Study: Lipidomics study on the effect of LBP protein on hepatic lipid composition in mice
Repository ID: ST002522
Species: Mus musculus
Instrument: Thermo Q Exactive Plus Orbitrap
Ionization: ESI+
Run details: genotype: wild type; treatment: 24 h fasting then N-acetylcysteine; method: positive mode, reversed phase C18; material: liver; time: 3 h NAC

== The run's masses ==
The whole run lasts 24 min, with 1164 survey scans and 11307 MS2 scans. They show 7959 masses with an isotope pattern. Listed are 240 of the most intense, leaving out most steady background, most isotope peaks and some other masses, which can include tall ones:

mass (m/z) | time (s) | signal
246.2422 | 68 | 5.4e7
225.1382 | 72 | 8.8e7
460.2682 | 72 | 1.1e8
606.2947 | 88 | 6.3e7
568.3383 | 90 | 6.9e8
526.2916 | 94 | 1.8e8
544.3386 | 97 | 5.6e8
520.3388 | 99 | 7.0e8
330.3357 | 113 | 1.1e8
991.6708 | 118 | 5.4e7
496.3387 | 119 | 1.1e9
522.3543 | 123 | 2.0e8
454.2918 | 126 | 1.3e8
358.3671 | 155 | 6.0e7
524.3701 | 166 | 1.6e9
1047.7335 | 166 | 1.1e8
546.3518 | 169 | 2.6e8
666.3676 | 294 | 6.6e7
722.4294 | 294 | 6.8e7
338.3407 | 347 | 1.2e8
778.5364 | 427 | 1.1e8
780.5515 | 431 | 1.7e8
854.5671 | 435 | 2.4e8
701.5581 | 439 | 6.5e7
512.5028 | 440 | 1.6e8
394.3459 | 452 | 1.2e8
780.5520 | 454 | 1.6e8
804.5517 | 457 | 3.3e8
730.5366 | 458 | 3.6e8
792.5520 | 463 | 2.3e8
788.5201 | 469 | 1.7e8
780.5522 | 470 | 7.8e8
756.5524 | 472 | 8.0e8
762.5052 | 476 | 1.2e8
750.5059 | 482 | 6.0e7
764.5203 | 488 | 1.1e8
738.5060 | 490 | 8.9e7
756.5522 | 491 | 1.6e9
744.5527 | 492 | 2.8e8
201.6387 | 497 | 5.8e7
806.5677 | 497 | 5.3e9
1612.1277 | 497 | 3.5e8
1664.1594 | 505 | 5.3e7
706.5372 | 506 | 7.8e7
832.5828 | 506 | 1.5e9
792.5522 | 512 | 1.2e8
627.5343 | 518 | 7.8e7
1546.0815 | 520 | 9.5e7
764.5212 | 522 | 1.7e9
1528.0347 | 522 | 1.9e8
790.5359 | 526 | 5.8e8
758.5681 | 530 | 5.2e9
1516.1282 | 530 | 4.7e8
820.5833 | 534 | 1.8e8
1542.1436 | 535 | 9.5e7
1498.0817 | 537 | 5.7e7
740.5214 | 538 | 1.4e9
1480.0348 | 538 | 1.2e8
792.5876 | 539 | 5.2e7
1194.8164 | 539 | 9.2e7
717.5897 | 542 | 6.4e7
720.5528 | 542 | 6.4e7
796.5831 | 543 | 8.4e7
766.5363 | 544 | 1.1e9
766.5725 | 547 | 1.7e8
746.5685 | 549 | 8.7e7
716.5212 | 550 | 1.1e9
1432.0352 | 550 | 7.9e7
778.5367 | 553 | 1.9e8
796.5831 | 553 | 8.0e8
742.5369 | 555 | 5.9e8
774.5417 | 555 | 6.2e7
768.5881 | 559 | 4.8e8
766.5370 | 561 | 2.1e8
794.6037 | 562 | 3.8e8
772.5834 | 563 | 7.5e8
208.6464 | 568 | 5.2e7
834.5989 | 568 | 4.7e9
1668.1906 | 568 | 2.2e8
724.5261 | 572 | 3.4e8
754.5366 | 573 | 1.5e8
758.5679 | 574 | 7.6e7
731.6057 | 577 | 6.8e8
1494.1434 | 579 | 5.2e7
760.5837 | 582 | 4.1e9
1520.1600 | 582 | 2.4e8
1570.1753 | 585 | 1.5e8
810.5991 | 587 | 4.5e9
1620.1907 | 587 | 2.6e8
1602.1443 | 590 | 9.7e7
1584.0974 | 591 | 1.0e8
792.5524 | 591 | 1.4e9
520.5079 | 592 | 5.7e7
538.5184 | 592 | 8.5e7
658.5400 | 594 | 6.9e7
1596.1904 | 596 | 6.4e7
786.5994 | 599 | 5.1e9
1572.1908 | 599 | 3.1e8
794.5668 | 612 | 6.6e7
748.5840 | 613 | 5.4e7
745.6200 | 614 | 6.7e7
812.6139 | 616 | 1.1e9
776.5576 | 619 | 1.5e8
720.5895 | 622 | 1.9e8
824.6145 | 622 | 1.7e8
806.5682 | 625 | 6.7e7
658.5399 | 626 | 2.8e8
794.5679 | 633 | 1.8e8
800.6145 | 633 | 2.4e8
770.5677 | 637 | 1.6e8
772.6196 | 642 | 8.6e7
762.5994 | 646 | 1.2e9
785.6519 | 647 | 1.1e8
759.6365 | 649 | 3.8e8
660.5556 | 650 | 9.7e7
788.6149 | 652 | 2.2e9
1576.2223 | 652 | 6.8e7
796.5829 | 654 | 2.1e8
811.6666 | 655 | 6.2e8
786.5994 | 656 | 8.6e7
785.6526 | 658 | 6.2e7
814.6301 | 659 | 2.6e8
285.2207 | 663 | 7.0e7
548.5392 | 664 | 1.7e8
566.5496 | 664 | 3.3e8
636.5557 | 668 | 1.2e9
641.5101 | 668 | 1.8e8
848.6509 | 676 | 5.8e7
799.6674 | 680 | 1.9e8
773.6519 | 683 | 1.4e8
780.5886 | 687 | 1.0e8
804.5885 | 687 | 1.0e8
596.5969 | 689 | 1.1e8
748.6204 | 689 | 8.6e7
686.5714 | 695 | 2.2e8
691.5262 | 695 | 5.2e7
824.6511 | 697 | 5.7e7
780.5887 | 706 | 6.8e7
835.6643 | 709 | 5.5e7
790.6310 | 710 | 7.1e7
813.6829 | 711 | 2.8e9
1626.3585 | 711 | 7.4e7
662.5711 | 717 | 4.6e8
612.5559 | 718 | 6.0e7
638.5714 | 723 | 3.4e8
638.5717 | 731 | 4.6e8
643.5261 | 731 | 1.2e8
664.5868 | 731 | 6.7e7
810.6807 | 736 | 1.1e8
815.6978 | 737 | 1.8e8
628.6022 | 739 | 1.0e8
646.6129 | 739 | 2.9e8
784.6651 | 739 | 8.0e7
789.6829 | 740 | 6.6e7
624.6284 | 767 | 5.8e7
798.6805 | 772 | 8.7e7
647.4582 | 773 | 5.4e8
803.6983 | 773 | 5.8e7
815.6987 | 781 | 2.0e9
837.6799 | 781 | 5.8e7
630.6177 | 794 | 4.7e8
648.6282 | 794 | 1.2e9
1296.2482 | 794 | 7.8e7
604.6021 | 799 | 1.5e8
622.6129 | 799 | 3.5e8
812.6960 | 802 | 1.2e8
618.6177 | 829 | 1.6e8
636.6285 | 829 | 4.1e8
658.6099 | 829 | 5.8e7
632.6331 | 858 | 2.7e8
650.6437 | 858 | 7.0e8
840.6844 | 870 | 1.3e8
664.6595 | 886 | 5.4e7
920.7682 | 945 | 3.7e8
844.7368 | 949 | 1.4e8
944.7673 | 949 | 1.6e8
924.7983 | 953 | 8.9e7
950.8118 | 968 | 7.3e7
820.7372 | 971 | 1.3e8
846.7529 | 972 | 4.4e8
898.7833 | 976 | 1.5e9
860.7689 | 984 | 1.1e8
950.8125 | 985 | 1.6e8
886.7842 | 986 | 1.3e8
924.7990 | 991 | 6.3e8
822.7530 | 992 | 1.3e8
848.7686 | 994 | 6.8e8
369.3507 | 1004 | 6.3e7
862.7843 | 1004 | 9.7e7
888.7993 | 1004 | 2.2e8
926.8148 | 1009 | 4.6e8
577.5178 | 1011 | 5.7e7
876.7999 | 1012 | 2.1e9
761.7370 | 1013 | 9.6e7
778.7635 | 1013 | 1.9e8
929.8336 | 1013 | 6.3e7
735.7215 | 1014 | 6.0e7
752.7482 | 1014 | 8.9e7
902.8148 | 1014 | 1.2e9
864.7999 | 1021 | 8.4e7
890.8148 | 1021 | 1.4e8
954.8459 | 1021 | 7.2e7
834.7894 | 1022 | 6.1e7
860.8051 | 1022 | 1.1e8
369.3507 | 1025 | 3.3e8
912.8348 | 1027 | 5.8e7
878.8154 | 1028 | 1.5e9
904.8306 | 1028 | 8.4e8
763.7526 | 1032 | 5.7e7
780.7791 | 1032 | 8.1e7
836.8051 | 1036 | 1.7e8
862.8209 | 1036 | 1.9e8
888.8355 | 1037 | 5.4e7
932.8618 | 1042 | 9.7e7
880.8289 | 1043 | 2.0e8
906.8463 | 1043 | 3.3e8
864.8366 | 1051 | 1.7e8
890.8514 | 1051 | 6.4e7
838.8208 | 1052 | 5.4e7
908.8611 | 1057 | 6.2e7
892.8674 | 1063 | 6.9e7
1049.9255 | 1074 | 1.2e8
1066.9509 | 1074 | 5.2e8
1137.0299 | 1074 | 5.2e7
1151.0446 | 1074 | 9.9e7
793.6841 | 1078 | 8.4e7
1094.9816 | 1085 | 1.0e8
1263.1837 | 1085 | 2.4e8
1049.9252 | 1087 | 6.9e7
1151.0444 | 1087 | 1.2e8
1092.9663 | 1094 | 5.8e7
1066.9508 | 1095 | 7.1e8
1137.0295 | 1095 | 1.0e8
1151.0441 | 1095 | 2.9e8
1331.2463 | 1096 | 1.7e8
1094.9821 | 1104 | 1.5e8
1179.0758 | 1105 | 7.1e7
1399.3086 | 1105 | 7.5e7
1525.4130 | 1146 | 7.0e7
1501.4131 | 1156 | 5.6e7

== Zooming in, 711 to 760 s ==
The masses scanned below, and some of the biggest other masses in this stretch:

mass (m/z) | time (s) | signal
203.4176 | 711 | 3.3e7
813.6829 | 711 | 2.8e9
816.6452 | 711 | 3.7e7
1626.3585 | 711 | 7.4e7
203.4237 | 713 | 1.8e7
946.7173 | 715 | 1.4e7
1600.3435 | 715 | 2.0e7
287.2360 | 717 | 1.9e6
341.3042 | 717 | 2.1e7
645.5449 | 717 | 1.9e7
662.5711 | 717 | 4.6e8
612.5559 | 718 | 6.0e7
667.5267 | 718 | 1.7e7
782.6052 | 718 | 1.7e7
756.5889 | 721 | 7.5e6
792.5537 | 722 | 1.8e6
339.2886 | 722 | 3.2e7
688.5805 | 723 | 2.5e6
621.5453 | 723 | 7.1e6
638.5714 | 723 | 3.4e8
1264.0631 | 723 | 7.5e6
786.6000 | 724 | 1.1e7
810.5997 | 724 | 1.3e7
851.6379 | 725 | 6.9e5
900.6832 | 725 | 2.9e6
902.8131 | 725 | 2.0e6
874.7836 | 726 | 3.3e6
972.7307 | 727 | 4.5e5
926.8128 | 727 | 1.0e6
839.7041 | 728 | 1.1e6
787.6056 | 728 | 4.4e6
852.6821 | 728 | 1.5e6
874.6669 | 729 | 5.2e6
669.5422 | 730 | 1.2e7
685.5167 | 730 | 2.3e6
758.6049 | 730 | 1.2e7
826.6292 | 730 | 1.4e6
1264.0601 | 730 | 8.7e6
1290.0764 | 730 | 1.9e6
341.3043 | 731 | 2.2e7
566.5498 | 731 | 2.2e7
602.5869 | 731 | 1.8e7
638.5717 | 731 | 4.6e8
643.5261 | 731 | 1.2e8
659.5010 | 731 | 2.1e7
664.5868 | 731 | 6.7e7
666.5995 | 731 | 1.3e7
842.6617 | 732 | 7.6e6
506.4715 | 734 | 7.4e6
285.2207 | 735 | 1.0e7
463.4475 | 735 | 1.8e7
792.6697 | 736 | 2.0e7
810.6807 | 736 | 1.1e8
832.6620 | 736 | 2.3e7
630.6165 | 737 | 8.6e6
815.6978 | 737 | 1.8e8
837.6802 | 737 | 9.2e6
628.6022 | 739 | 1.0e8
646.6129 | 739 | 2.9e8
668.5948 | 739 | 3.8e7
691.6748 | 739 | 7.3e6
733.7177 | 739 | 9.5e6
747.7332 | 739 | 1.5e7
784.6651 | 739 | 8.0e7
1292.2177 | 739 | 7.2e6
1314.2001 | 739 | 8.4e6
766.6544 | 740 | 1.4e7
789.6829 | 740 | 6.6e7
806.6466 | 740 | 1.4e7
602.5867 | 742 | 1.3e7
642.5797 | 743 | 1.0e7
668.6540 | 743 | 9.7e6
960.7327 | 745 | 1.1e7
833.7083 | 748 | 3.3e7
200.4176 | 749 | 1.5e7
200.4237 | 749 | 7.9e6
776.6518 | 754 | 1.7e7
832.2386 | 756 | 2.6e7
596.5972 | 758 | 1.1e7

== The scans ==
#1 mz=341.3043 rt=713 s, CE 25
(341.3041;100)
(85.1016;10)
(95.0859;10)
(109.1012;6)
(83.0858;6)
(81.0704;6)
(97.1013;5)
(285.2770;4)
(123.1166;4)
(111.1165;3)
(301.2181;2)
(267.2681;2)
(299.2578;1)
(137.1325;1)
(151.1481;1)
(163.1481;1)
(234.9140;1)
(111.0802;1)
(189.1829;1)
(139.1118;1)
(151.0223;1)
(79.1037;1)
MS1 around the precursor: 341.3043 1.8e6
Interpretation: Likely the lipid MG 18:0 (C21H42O4, [M+H-H2O]+). Confidence 0.88.
Peak formulas, by exact mass: 341.3041: C21H41O3+ (precursor); 299.2578: C18H35O3+; 267.2681: C18H35O+; 163.1481: C12H19+; 151.1481: C11H19+; 139.1118: C9H15O+; 137.1325: C10H17+; 123.1166: C9H15+; 111.1165: C8H15+; 111.0802: C7H11O+; 109.1012: C8H13+; 97.1013: C7H13+; 95.0859: C7H11+; 85.1016: C6H13+; 83.0858: C6H11+; 81.0704: C6H9+

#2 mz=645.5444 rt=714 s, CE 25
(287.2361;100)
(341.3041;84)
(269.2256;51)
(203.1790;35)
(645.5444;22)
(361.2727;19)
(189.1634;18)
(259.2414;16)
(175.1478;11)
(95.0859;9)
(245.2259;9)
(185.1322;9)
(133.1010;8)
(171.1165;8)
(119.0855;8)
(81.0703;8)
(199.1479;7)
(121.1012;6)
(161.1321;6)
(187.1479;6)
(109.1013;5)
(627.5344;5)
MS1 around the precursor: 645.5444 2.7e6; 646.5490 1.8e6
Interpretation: Ion C41H73O5+, likely [M+H]+ of C41H72O5; structure open. Confidence 1.00. Class: Glycerolipids.
Peak formulas, by exact mass: 645.5444: C41H73O5+ (precursor); 627.5344: C41H71O4+; 361.2727: C23H37O3+; 341.3041: C21H41O3+; 287.2361: C20H31O+; 269.2256: C20H29+; 259.2414: C19H31+; 245.2259: C18H29+; 203.1790: C15H23+; 199.1479: C15H19+; 189.1634: C14H21+; 187.1479: C14H19+; 185.1322: C14H17+; 175.1478: C13H19+; 171.1165: C13H15+; 161.1321: C12H17+; 133.1010: C10H13+; 121.1012: C9H13+; 119.0855: C9H11+; 109.1013: C8H13+; 95.0859: C7H11+; 81.0703: C6H9+

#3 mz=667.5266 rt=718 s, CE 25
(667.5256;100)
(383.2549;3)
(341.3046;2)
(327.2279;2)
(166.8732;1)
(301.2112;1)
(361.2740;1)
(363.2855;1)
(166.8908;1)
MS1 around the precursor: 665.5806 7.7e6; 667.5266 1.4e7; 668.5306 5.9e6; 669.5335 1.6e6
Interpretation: Elutes with scan 2, and together they fit one molecule, C41H72O5, as [M+H]+ there and [M+Na]+ here. So this ion is probably C41H72NaO5+.
Peak formulas, by exact mass: 667.5256: C41H72NaO5+ (precursor); 383.2549: C23H36NaO3+; 361.2740: C23H37O3+; 341.3046: C21H41O3+

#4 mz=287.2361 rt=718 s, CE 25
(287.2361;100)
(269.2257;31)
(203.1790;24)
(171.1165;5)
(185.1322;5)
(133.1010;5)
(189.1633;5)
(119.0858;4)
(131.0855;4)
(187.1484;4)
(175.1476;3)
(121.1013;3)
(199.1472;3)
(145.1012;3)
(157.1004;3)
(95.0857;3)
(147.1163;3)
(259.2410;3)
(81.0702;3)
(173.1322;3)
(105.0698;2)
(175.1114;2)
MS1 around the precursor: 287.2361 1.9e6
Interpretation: Appears at about the same time as scan 2, whose fragments include this mass, so it may be a piece broken off in the ion source. Without that clue: Ion formula C20H31O+; adduct and structure open. Confidence 1.00.
Peak formulas, by exact mass: 287.2361: C20H31O+ (precursor); 269.2257: C20H29+; 203.1790: C15H23+; 189.1633: C14H21+; 187.1484: C14H19+; 185.1322: C14H17+; 175.1476: C13H19+; 175.1114: C12H15O+; 173.1322: C13H17+; 171.1165: C13H15+; 147.1163: C11H15+; 145.1012: C11H13+; 133.1010: C10H13+; 131.0855: C10H11+; 121.1013: C9H13+; 119.0858: C9H11+; 105.0698: C8H9+; 95.0857: C7H11+; 81.0702: C6H9+

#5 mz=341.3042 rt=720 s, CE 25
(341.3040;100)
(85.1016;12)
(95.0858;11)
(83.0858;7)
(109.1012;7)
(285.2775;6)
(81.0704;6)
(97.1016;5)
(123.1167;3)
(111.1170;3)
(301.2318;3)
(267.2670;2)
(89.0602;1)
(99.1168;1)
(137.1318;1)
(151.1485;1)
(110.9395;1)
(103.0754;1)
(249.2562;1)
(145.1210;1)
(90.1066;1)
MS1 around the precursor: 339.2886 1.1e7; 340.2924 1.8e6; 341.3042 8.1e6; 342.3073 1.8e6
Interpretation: Comes out with scan 2, which has this ion among its fragments, so it may be a piece formed before the scan. Without that clue: Likely the lipid MG 18:0 (C21H42O4, [M+H-H2O]+). Confidence 0.90.
Peak formulas, by exact mass: 341.3040: C21H41O3+ (precursor); 151.1485: C11H19+; 137.1318: C10H17+; 123.1167: C9H15+; 111.1170: C8H15+; 109.1012: C8H13+; 103.0754: C5H11O2+; 99.1168: C7H15+; 97.1016: C7H13+; 95.0858: C7H11+; 85.1016: C6H13+; 83.0858: C6H11+; 81.0704: C6H9+

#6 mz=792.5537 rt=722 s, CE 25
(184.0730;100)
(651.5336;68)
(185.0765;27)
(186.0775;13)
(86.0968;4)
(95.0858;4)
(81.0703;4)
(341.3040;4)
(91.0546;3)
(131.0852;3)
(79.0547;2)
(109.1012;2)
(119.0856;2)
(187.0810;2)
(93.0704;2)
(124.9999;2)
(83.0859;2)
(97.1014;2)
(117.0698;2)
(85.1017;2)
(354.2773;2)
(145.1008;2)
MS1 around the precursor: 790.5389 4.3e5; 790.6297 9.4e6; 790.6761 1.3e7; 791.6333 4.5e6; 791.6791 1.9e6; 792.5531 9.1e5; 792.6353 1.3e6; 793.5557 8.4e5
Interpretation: Best ion formula, uncertain: C45H79NO8P+. The spectrum may be mixed.

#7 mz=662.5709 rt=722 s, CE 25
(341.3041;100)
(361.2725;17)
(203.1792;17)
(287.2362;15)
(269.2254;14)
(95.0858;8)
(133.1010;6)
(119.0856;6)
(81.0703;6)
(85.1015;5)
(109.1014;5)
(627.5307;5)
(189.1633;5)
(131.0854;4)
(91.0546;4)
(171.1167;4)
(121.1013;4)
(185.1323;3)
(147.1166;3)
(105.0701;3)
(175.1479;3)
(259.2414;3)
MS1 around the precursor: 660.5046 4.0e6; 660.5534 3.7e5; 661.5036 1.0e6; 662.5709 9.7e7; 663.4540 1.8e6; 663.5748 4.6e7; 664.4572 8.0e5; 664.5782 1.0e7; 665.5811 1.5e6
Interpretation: Appears at about the same time as scan 2, and together they fit one molecule, C41H72O5, as [M+H]+ there and [M+NH4]+ here. DG 18:0_20:4, C41H72O5, [M+NH4]+ (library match). Belongs to diacylglycerol.
Peak formulas, by exact mass: 341.3041: C21H41O3+; 287.2362: C20H31O+; 259.2414: C19H31+; 203.1792: C15H23+; 189.1633: C14H21+; 185.1323: C14H17+; 175.1479: C13H19+; 171.1167: C13H15+; 147.1166: C11H15+; 133.1010: C10H13+; 131.0854: C10H11+; 121.1013: C9H13+; 119.0856: C9H11+; 109.1014: C8H13+; 105.0701: C8H9+; 95.0858: C7H11+; 91.0546: C7H7+

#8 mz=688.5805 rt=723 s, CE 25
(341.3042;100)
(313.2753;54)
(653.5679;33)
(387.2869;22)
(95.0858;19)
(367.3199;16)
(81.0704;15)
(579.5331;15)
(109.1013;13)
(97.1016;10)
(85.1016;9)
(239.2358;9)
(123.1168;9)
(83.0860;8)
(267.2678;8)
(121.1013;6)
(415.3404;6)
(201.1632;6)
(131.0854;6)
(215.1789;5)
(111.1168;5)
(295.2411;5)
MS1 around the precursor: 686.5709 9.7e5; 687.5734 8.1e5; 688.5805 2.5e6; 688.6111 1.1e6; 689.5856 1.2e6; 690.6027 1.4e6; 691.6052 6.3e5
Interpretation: Fragments with one fitting formula: 131.0854 C10H11+, 123.1168 C9H15+, 121.1013 C9H13+, 111.1168 C8H15+, 109.1013 C8H13+, 97.1016 C7H13+, 95.0858 C7H11+, 85.1016 C6H13+, 83.0860 C6H11+, 81.0704 C6H9+.

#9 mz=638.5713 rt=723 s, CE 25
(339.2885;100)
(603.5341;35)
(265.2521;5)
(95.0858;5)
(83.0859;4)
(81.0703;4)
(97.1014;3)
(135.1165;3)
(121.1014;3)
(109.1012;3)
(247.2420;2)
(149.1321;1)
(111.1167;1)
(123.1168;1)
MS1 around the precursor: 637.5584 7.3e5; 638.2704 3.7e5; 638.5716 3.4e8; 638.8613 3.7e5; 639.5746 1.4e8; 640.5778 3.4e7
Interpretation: diacylglycerol; DG 18:1_18:1; C39H72O5; [M+NH4]+.
Peak formulas, by exact mass: 603.5341: C39H71O4+; 339.2885: C21H39O3+; 265.2521: C18H33O+; 95.0858: C7H11+

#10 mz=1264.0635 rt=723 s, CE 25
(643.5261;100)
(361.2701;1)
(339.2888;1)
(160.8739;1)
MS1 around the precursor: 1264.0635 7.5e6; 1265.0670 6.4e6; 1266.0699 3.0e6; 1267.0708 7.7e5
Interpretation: Elutes with scan 9, and the two masses fit one molecule, C39H72O5, as [M+NH4]+ there and [2M+Na]+ here. That would make the ion C78H144NaO10+.

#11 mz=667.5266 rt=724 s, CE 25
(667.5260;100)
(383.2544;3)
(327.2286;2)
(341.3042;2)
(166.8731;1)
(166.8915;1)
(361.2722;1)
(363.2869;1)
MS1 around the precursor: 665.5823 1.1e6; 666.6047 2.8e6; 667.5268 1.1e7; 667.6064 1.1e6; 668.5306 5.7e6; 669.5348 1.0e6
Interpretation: Appears at about the same time as scan 7, and together they fit one molecule, C41H72O5, as [M+NH4]+ there and [M+Na]+ here. That would make the ion C41H72NaO5+.
Peak formulas, by exact mass: 667.5260: C41H72NaO5+ (precursor); 363.2869: C21H40NaO3+; 361.2722: C21H38NaO3+; 341.3042: C21H41O3+; 327.2286: C20H32NaO2+

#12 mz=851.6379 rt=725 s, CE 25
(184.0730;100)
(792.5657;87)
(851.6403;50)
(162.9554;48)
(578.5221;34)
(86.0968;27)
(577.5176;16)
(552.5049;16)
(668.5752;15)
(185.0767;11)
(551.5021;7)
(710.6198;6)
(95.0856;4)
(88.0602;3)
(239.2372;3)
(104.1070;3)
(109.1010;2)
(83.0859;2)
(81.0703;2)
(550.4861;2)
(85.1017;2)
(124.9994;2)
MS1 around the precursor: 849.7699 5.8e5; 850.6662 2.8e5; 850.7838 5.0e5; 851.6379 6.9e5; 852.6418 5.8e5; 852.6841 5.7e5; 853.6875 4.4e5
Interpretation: Best ion formula, uncertain: C49H89NO8P+. Confidence 0.89. Class: Glycerophospholipids. The selected precursor is its M+1 isotope peak.

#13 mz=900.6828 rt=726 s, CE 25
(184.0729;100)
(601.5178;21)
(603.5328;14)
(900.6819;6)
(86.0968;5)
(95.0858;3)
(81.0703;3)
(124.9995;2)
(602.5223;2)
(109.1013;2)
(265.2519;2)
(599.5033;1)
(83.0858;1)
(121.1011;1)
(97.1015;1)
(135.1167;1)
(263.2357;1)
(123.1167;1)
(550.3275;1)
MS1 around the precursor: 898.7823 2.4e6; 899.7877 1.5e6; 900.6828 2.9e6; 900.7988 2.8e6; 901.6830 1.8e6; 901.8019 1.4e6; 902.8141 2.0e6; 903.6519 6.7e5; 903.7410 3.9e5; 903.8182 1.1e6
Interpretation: Likely the lipid PC O-46:8 (C54H94NO7P, [M+H]+). Confidence 0.81.
Peak formulas, by exact mass: 900.6819: C54H95NO7P+ (precursor); 601.5178: C39H69O4+; 184.0729: C5H15NO4P+; 86.0968: C5H12N+

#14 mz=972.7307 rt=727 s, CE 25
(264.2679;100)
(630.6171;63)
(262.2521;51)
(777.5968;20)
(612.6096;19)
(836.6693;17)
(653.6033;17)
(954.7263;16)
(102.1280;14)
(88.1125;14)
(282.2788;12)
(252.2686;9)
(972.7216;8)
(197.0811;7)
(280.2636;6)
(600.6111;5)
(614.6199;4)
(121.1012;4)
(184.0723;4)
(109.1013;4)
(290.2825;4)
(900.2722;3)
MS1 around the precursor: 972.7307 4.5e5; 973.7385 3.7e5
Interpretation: Tentatively the lipid Hex2Cer 42:2;O2 (C54H101NO13, [M+H]+). Confidence 0.79.
Peak formulas, by exact mass: 954.7263: C54H100NO12+; 630.6171: C42H80NO2+; 612.6096: C42H78NO+; 600.6111: C41H78NO+; 282.2788: C18H36NO+; 280.2636: C18H34NO+; 264.2679: C18H34N+; 252.2686: C17H34N+; 197.0811: C10H13O4+; 102.1280: C6H16N+; 88.1125: C5H14N+

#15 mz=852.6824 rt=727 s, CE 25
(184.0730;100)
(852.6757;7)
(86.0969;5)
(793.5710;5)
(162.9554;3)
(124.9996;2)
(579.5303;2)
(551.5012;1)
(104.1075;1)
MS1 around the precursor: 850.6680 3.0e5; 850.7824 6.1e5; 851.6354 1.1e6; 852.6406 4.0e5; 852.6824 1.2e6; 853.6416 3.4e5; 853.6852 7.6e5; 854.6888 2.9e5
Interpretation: [M+H]+ of PC O-42:4, C50H94NO7P (rule-based lipid annotation).
Peak formulas, by exact mass: 852.6757: C50H95NO7P+ (precursor); 184.0730: C5H15NO4P+; 86.0969: C5H12N+

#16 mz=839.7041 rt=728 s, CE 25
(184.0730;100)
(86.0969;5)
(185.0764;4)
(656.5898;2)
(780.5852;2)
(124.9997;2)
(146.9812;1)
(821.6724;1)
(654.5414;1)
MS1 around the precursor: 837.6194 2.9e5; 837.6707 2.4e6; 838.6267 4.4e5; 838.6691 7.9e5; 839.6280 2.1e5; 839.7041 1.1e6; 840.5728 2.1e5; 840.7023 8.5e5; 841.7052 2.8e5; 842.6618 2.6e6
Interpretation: Ion C49H96N2O6P+, likely [M+H]+ of C49H95N2O6P; structure open. Confidence 0.84.
Peak formulas, by exact mass: 184.0730: C5H15NO4P+; 86.0969: C5H12N+

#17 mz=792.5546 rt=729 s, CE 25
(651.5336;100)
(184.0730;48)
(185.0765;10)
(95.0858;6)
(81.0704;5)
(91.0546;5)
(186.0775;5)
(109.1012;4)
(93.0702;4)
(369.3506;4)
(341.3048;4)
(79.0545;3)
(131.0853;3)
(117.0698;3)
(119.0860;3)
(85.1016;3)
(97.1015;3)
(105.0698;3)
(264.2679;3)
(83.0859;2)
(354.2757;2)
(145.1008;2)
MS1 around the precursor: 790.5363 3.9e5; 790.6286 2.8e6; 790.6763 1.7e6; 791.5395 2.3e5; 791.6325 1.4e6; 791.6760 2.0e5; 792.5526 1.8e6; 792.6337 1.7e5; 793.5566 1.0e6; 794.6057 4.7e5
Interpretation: Best ion formula, uncertain: C45H79NO8P+.

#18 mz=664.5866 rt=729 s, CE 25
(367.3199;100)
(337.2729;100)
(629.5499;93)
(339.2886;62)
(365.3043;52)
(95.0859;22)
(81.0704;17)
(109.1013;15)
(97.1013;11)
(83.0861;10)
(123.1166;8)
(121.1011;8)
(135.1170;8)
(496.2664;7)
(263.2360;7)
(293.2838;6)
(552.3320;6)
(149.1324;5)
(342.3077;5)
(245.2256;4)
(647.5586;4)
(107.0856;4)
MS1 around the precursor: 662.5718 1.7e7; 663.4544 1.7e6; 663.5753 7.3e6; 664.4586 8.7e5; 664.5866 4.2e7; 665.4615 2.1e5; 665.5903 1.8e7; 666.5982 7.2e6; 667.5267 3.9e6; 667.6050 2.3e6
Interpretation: Level 3: DG 38:3 | C41H74O5 | [M+NH4]+. Only the total of carbons and double bonds is known.
Peak formulas, by exact mass: 629.5499: C41H73O4+; 367.3199: C23H43O3+; 365.3043: C23H41O3+; 339.2886: C21H39O3+; 337.2729: C21H37O3+; 293.2838: C20H37O+; 149.1324: C11H17+; 135.1170: C10H15+; 123.1166: C9H15+; 121.1011: C9H13+; 109.1013: C8H13+; 107.0856: C8H11+; 97.1013: C7H13+; 95.0859: C7H11+; 83.0861: C6H11+; 81.0704: C6H9+

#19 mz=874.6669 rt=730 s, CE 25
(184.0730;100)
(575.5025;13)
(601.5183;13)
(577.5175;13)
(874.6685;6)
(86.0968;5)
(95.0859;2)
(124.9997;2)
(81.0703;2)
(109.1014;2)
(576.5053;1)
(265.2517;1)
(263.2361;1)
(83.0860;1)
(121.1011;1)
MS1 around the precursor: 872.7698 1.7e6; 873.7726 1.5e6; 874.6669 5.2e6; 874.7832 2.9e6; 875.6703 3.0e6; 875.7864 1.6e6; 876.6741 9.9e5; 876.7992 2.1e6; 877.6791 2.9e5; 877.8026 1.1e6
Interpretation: Comes out with scan 15, and the two masses fit one molecule, C50H94NO7P, as [M+H]+ there and [M+Na]+ here. Without that clue: Level 3: PC O-44:7 | C52H92NO7P | [M+H]+.
Peak formulas, by exact mass: 874.6685: C52H93NO7P+ (precursor); 601.5183: C39H69O4+; 577.5175: C37H69O4+; 575.5025: C37H67O4+; 184.0730: C5H15NO4P+; 86.0968: C5H12N+

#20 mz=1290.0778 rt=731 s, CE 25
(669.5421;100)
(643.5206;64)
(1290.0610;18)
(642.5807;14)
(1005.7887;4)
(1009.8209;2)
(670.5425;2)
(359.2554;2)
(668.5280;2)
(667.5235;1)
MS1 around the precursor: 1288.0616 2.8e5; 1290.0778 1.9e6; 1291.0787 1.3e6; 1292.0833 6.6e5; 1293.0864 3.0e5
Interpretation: Ion formula C82H145O10+; adduct and structure open. Another ion of the same compound would help confirm this. Much of the strong signal is not assigned to this ion.

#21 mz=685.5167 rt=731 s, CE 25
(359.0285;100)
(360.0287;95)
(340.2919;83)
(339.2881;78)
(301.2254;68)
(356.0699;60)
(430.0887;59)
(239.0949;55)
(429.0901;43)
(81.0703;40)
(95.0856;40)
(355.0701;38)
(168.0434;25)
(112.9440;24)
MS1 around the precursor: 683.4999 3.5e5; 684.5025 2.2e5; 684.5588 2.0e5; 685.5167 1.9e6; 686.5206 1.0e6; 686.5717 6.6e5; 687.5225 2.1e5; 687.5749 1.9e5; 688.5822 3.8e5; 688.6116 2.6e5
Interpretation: Comes out with scan 18, and together they fit one molecule, C41H74O5, as [M+NH4]+ there and [M+K]+ here. The ion is then C41H74KO5+.

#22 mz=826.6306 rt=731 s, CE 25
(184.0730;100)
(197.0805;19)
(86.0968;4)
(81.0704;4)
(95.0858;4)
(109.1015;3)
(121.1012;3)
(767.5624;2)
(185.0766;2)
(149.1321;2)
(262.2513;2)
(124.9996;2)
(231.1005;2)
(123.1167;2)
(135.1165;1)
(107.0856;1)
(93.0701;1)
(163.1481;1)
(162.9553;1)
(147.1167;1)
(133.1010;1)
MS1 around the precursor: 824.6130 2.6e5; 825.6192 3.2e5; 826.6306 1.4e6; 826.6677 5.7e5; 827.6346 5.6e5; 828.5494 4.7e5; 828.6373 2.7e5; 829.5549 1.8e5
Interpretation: Best ion formula, uncertain: C47H89NO8P+.
Peak formulas, by exact mass: 197.0805: C10H13O4+; 184.0730: C5H15NO4P+; 86.0968: C5H12N+

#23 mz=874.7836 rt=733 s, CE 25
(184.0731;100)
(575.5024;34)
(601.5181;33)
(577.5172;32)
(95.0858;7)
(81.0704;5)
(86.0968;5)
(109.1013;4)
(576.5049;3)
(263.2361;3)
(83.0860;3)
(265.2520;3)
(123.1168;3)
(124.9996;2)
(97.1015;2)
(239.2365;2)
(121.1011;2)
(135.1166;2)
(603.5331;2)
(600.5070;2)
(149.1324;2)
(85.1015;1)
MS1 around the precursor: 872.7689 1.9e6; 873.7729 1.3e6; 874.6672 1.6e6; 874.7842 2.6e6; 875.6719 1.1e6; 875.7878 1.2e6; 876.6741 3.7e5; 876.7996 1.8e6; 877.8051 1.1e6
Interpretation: [M+NH4]+ of TG 52:3, C55H100O6 (rule-based lipid annotation).
Peak formulas, by exact mass: 601.5181: C39H69O4+; 575.5024: C37H67O4+; 95.0858: C7H11+; 81.0704: C6H9+

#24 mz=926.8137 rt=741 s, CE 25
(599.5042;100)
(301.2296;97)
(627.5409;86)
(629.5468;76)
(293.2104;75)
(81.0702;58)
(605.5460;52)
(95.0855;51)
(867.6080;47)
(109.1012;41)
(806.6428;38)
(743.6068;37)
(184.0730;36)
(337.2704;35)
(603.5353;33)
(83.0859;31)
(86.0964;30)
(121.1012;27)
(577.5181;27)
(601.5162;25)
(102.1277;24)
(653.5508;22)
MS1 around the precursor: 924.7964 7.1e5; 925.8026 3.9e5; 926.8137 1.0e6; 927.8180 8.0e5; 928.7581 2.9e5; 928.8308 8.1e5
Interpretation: The ion is best explained as C59H108NO6+.
Peak formulas, by exact mass: 743.6068: C46H81NO6+•; 653.5508: C43H73O4+; 603.5353: C39H71O4+; 599.5042: C39H67O4+; 577.5181: C37H69O4+; 293.2104: C18H29O3+; 121.1012: C9H13+; 109.1012: C8H13+; 102.1277: C6H16N+; 95.0855: C7H11+; 86.0964: C5H12N+; 83.0859: C6H11+; 81.0702: C6H9+

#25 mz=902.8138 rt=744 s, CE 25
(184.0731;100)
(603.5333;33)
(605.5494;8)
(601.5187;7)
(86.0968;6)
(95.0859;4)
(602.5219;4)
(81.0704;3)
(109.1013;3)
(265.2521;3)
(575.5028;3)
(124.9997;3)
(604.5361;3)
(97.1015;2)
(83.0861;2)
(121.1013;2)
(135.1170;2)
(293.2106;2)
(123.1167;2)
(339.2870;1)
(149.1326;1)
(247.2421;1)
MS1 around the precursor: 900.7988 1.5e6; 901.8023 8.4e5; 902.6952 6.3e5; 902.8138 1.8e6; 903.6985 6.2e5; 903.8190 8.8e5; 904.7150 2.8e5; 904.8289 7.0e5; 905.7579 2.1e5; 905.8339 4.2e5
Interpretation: Lipid: TG 54:3 (C57H104O6, [M+NH4]+). Only the total of carbons and double bonds is known.
Peak formulas, by exact mass: 605.5494: C39H73O4+; 603.5333: C39H71O4+; 601.5187: C39H69O4+; 95.0859: C7H11+

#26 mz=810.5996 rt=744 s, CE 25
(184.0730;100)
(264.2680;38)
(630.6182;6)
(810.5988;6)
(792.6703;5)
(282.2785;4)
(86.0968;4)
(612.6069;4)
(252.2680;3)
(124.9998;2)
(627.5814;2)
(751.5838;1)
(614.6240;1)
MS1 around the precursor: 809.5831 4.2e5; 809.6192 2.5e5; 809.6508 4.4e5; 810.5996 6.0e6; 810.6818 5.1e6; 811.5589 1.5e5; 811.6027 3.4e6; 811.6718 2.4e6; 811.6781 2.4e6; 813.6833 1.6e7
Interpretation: phosphatidylcholine; PC 38:4; C46H84NO8P; [M+H]+. Sum composition; the individual chains are not resolved.
Peak formulas, by exact mass: 810.5988: C46H85NO8P+ (precursor); 630.6182: C42H80NO2+; 282.2785: C18H36NO+; 264.2680: C18H34N+; 184.0730: C5H15NO4P+; 86.0968: C5H12N+

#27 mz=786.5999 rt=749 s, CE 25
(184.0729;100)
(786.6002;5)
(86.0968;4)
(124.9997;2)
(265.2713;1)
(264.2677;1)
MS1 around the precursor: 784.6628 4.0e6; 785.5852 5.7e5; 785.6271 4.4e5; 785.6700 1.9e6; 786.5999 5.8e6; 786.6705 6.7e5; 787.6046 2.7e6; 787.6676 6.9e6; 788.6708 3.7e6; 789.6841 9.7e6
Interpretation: phosphatidylcholine; PC 36:2; C44H84NO8P; [M+H]+. Sum composition; the individual chains are not resolved.
Peak formulas, by exact mass: 786.6002: C44H85NO8P+ (precursor); 184.0729: C5H15NO4P+

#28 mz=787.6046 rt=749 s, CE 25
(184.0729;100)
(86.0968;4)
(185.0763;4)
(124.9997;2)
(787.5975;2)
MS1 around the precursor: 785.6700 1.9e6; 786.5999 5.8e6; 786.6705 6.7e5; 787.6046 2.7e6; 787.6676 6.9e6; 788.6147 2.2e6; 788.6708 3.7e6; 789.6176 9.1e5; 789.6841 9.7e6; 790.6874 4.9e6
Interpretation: Ion formula C44H85NO8P+; adduct and structure open. Confidence 0.98. Class: Glycerophospholipids. The selected precursor is its M+1 isotope peak. The spectrum may be mixed.

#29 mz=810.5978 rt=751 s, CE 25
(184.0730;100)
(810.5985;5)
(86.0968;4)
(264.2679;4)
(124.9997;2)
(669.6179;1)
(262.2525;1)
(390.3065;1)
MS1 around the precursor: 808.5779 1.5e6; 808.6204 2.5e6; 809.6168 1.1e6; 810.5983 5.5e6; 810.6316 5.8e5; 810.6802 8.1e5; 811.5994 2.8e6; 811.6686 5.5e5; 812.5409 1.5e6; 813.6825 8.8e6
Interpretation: [M+H]+ of PC 38:4, C46H84NO8P (rule-based lipid annotation).
Peak formulas, by exact mass: 810.5985: C46H85NO8P+ (precursor); 264.2679: C18H34N+; 184.0730: C5H15NO4P+; 86.0968: C5H12N+

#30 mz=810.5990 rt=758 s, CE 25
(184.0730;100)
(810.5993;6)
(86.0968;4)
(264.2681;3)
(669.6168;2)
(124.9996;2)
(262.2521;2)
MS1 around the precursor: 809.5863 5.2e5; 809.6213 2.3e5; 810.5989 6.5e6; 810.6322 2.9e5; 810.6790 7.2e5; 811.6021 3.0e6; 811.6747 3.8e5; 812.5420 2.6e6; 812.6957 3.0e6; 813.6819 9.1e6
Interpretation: phosphatidylcholine; PC 38:4; C46H84NO8P; [M+H]+. Only the total of carbons and double bonds is known.
Peak formulas, by exact mass: 810.5993: C46H85NO8P+ (precursor); 184.0730: C5H15NO4P+; 86.0968: C5H12N+

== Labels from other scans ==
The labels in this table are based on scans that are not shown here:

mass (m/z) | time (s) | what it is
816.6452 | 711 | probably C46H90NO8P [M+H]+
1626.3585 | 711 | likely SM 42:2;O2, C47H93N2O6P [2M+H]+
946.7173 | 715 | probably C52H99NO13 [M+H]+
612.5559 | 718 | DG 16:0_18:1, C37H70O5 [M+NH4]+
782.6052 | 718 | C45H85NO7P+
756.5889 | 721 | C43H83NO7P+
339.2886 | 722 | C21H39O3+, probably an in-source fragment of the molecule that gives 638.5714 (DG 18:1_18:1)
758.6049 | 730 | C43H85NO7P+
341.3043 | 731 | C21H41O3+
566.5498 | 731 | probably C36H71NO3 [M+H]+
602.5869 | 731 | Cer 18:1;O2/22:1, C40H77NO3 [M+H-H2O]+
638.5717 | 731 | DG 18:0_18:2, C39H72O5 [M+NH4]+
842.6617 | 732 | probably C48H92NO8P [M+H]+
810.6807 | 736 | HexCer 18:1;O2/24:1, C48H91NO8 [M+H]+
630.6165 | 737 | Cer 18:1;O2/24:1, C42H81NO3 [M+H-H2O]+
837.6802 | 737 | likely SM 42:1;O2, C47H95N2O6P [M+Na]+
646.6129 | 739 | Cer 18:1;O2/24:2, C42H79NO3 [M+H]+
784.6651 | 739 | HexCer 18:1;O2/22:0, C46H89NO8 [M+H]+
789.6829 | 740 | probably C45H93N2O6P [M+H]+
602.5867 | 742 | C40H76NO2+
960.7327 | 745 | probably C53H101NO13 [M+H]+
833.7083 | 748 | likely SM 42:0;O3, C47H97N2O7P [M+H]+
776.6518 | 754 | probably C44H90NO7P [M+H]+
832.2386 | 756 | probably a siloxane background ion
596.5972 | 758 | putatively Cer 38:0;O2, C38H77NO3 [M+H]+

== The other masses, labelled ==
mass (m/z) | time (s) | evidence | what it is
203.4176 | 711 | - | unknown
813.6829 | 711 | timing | probably [M+H]+ of the molecule that gives 1626.3585 (likely SM 42:2;O2)
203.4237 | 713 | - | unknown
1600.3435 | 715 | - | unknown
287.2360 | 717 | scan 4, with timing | C20H31O+, probably an in-source fragment of the molecule that gives 662.5711 (putatively DG 18:0_20:4)
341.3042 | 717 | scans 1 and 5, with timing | likely MG 18:0, C21H42O4 [M+H-H2O]+, though it may just be an in-source fragment of the molecule that gives 662.5711 (putatively DG 18:0_20:4)
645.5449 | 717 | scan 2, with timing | probably [M+H]+ of the molecule that gives 662.5711 (putatively DG 18:0_20:4)
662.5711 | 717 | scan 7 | putatively DG 18:0_20:4, C41H72O5 [M+NH4]+
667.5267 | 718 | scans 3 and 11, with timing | probably [M+Na]+ of the molecule that gives 662.5711 (putatively DG 18:0_20:4)
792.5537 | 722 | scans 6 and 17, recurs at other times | tentatively C45H79NO8P+ (the spectrum may be mixed) (perhaps background, or a peak's tail)
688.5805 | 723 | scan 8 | unknown
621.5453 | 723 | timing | probably [M+H]+ of the molecule that gives 638.5714 (DG 18:1_18:1)
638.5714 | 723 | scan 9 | DG 18:1_18:1, C39H72O5 [M+NH4]+
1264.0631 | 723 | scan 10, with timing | probably [2M+Na]+ of the molecule that gives 638.5714 (DG 18:1_18:1)
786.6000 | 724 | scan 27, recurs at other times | PC 36:2, C44H84NO8P [M+H]+ (perhaps background, or a peak's tail)
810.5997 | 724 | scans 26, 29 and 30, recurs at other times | PC 38:4, C46H84NO8P [M+H]+ (perhaps background, or a peak's tail)
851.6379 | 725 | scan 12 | perhaps an isotope peak of C49H89NO8P+
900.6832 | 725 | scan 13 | likely PC O-46:8, C54H94NO7P [M+H]+
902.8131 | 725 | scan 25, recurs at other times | TG 54:3, C57H104O6 [M+NH4]+ (perhaps background, or a peak's tail)
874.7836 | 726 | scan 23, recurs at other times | TG 52:3, C55H100O6 [M+NH4]+ (perhaps background, or a peak's tail)
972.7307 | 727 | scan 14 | tentatively Hex2Cer 42:2;O2, C54H101NO13 [M+H]+
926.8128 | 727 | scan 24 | C59H108NO6+
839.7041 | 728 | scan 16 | probably C49H95N2O6P [M+H]+
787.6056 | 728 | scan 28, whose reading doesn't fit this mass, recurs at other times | unknown (perhaps background, or a peak's tail)
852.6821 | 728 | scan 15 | PC O-42:4, C50H94NO7P [M+H]+
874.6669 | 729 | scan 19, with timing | PC O-44:7, C52H92NO7P [M+H]+, though it may just be [M+Na]+ of the molecule that gives 852.6821 (PC O-42:4)
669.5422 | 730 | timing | probably [M+Na]+ of the molecule that gives 664.5868 (DG 38:3)
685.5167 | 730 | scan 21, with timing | probably [M+K]+ of the molecule that gives 664.5868 (DG 38:3)
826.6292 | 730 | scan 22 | tentatively C47H89NO8P+
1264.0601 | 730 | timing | probably [2M+Na]+ of the molecule that gives 638.5717 (DG 18:0_18:2)
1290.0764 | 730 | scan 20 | probably C82H145O10+ (the spectrum may be mixed)
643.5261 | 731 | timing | probably [M+Na]+ of the molecule that gives 638.5717 (DG 18:0_18:2)
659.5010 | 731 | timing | probably [M+K]+ of the molecule that gives 638.5717 (DG 18:0_18:2)
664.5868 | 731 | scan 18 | DG 38:3, C41H74O5 [M+NH4]+
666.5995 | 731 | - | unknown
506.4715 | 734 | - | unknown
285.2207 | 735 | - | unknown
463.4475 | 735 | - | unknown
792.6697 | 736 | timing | probably [M+H-H2O]+ of the molecule that gives 810.6807 (HexCer 18:1;O2/24:1)
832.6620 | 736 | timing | probably [M+Na]+ of the molecule that gives 810.6807 (HexCer 18:1;O2/24:1)
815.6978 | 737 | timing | probably [M+H]+ of the molecule that gives 837.6802 (likely SM 42:1;O2)
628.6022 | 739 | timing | probably [M+H-H2O]+ of the molecule that gives 646.6129 (Cer 18:1;O2/24:2)
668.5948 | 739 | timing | probably [M+Na]+ of the molecule that gives 646.6129 (Cer 18:1;O2/24:2)
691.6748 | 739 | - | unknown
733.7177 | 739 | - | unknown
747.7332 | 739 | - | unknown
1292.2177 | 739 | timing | probably [2M+H]+ of the molecule that gives 646.6129 (Cer 18:1;O2/24:2)
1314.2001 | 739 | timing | probably [2M+Na]+ of the molecule that gives 646.6129 (Cer 18:1;O2/24:2)
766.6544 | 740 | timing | probably [M+H-H2O]+ of the molecule that gives 784.6651 (HexCer 18:1;O2/22:0)
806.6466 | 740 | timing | probably [M+Na]+ of the molecule that gives 784.6651 (HexCer 18:1;O2/22:0)
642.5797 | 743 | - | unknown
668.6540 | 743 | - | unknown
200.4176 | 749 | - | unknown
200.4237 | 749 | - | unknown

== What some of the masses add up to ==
- At 711 s, 2 masses probably come from one molecule, likely SM 42:2;O2 (C47H93N2O6P): 1626.3585 [2M+H]+ and 813.6829 [M+H]+.
- At 717 s, 4 masses probably come from one molecule, putatively DG 18:0_20:4 (C41H72O5): 662.5711 [M+NH4]+, 645.5449 [M+H]+, 667.5267 [M+Na]+ and 287.2360 fragment.
- At 723 s, 4 masses probably come from one molecule, DG 18:1_18:1 (C39H72O5): 638.5714 [M+NH4]+, 621.5453 [M+H]+, 1264.0631 [2M+Na]+ and 339.2886 fragment.
- At 731 s, 3 masses probably come from one molecule, DG 38:3 (C41H74O5): 664.5868 [M+NH4]+, 669.5422 [M+Na]+ and 685.5167 [M+K]+.
- At 731 s, 4 masses probably come from one molecule, DG 18:0_18:2 (C39H72O5): 638.5717 [M+NH4]+, 643.5261 [M+Na]+, 659.5010 [M+K]+ and 1264.0601 [2M+Na]+.
- At 736 s, 3 masses probably come from one molecule, HexCer 18:1;O2/24:1 (C48H91NO8): 810.6807 [M+H]+, 832.6620 [M+Na]+ and 792.6697 [M+H-H2O]+.
- At 737 s, 2 masses probably come from one molecule, likely SM 42:1;O2 (C47H95N2O6P): 837.6802 [M+Na]+ and 815.6978 [M+H]+.
- At 739 s, 5 masses probably come from one molecule, Cer 18:1;O2/24:2 (C42H79NO3): 646.6129 [M+H]+, 668.5948 [M+Na]+, 628.6022 [M+H-H2O]+, 1292.2177 [2M+H]+ and 1314.2001 [2M+Na]+.
- At 739 s, 3 masses probably come from one molecule, HexCer 18:1;O2/22:0 (C46H89NO8): 784.6651 [M+H]+, 806.6466 [M+Na]+ and 766.6544 [M+H-H2O]+.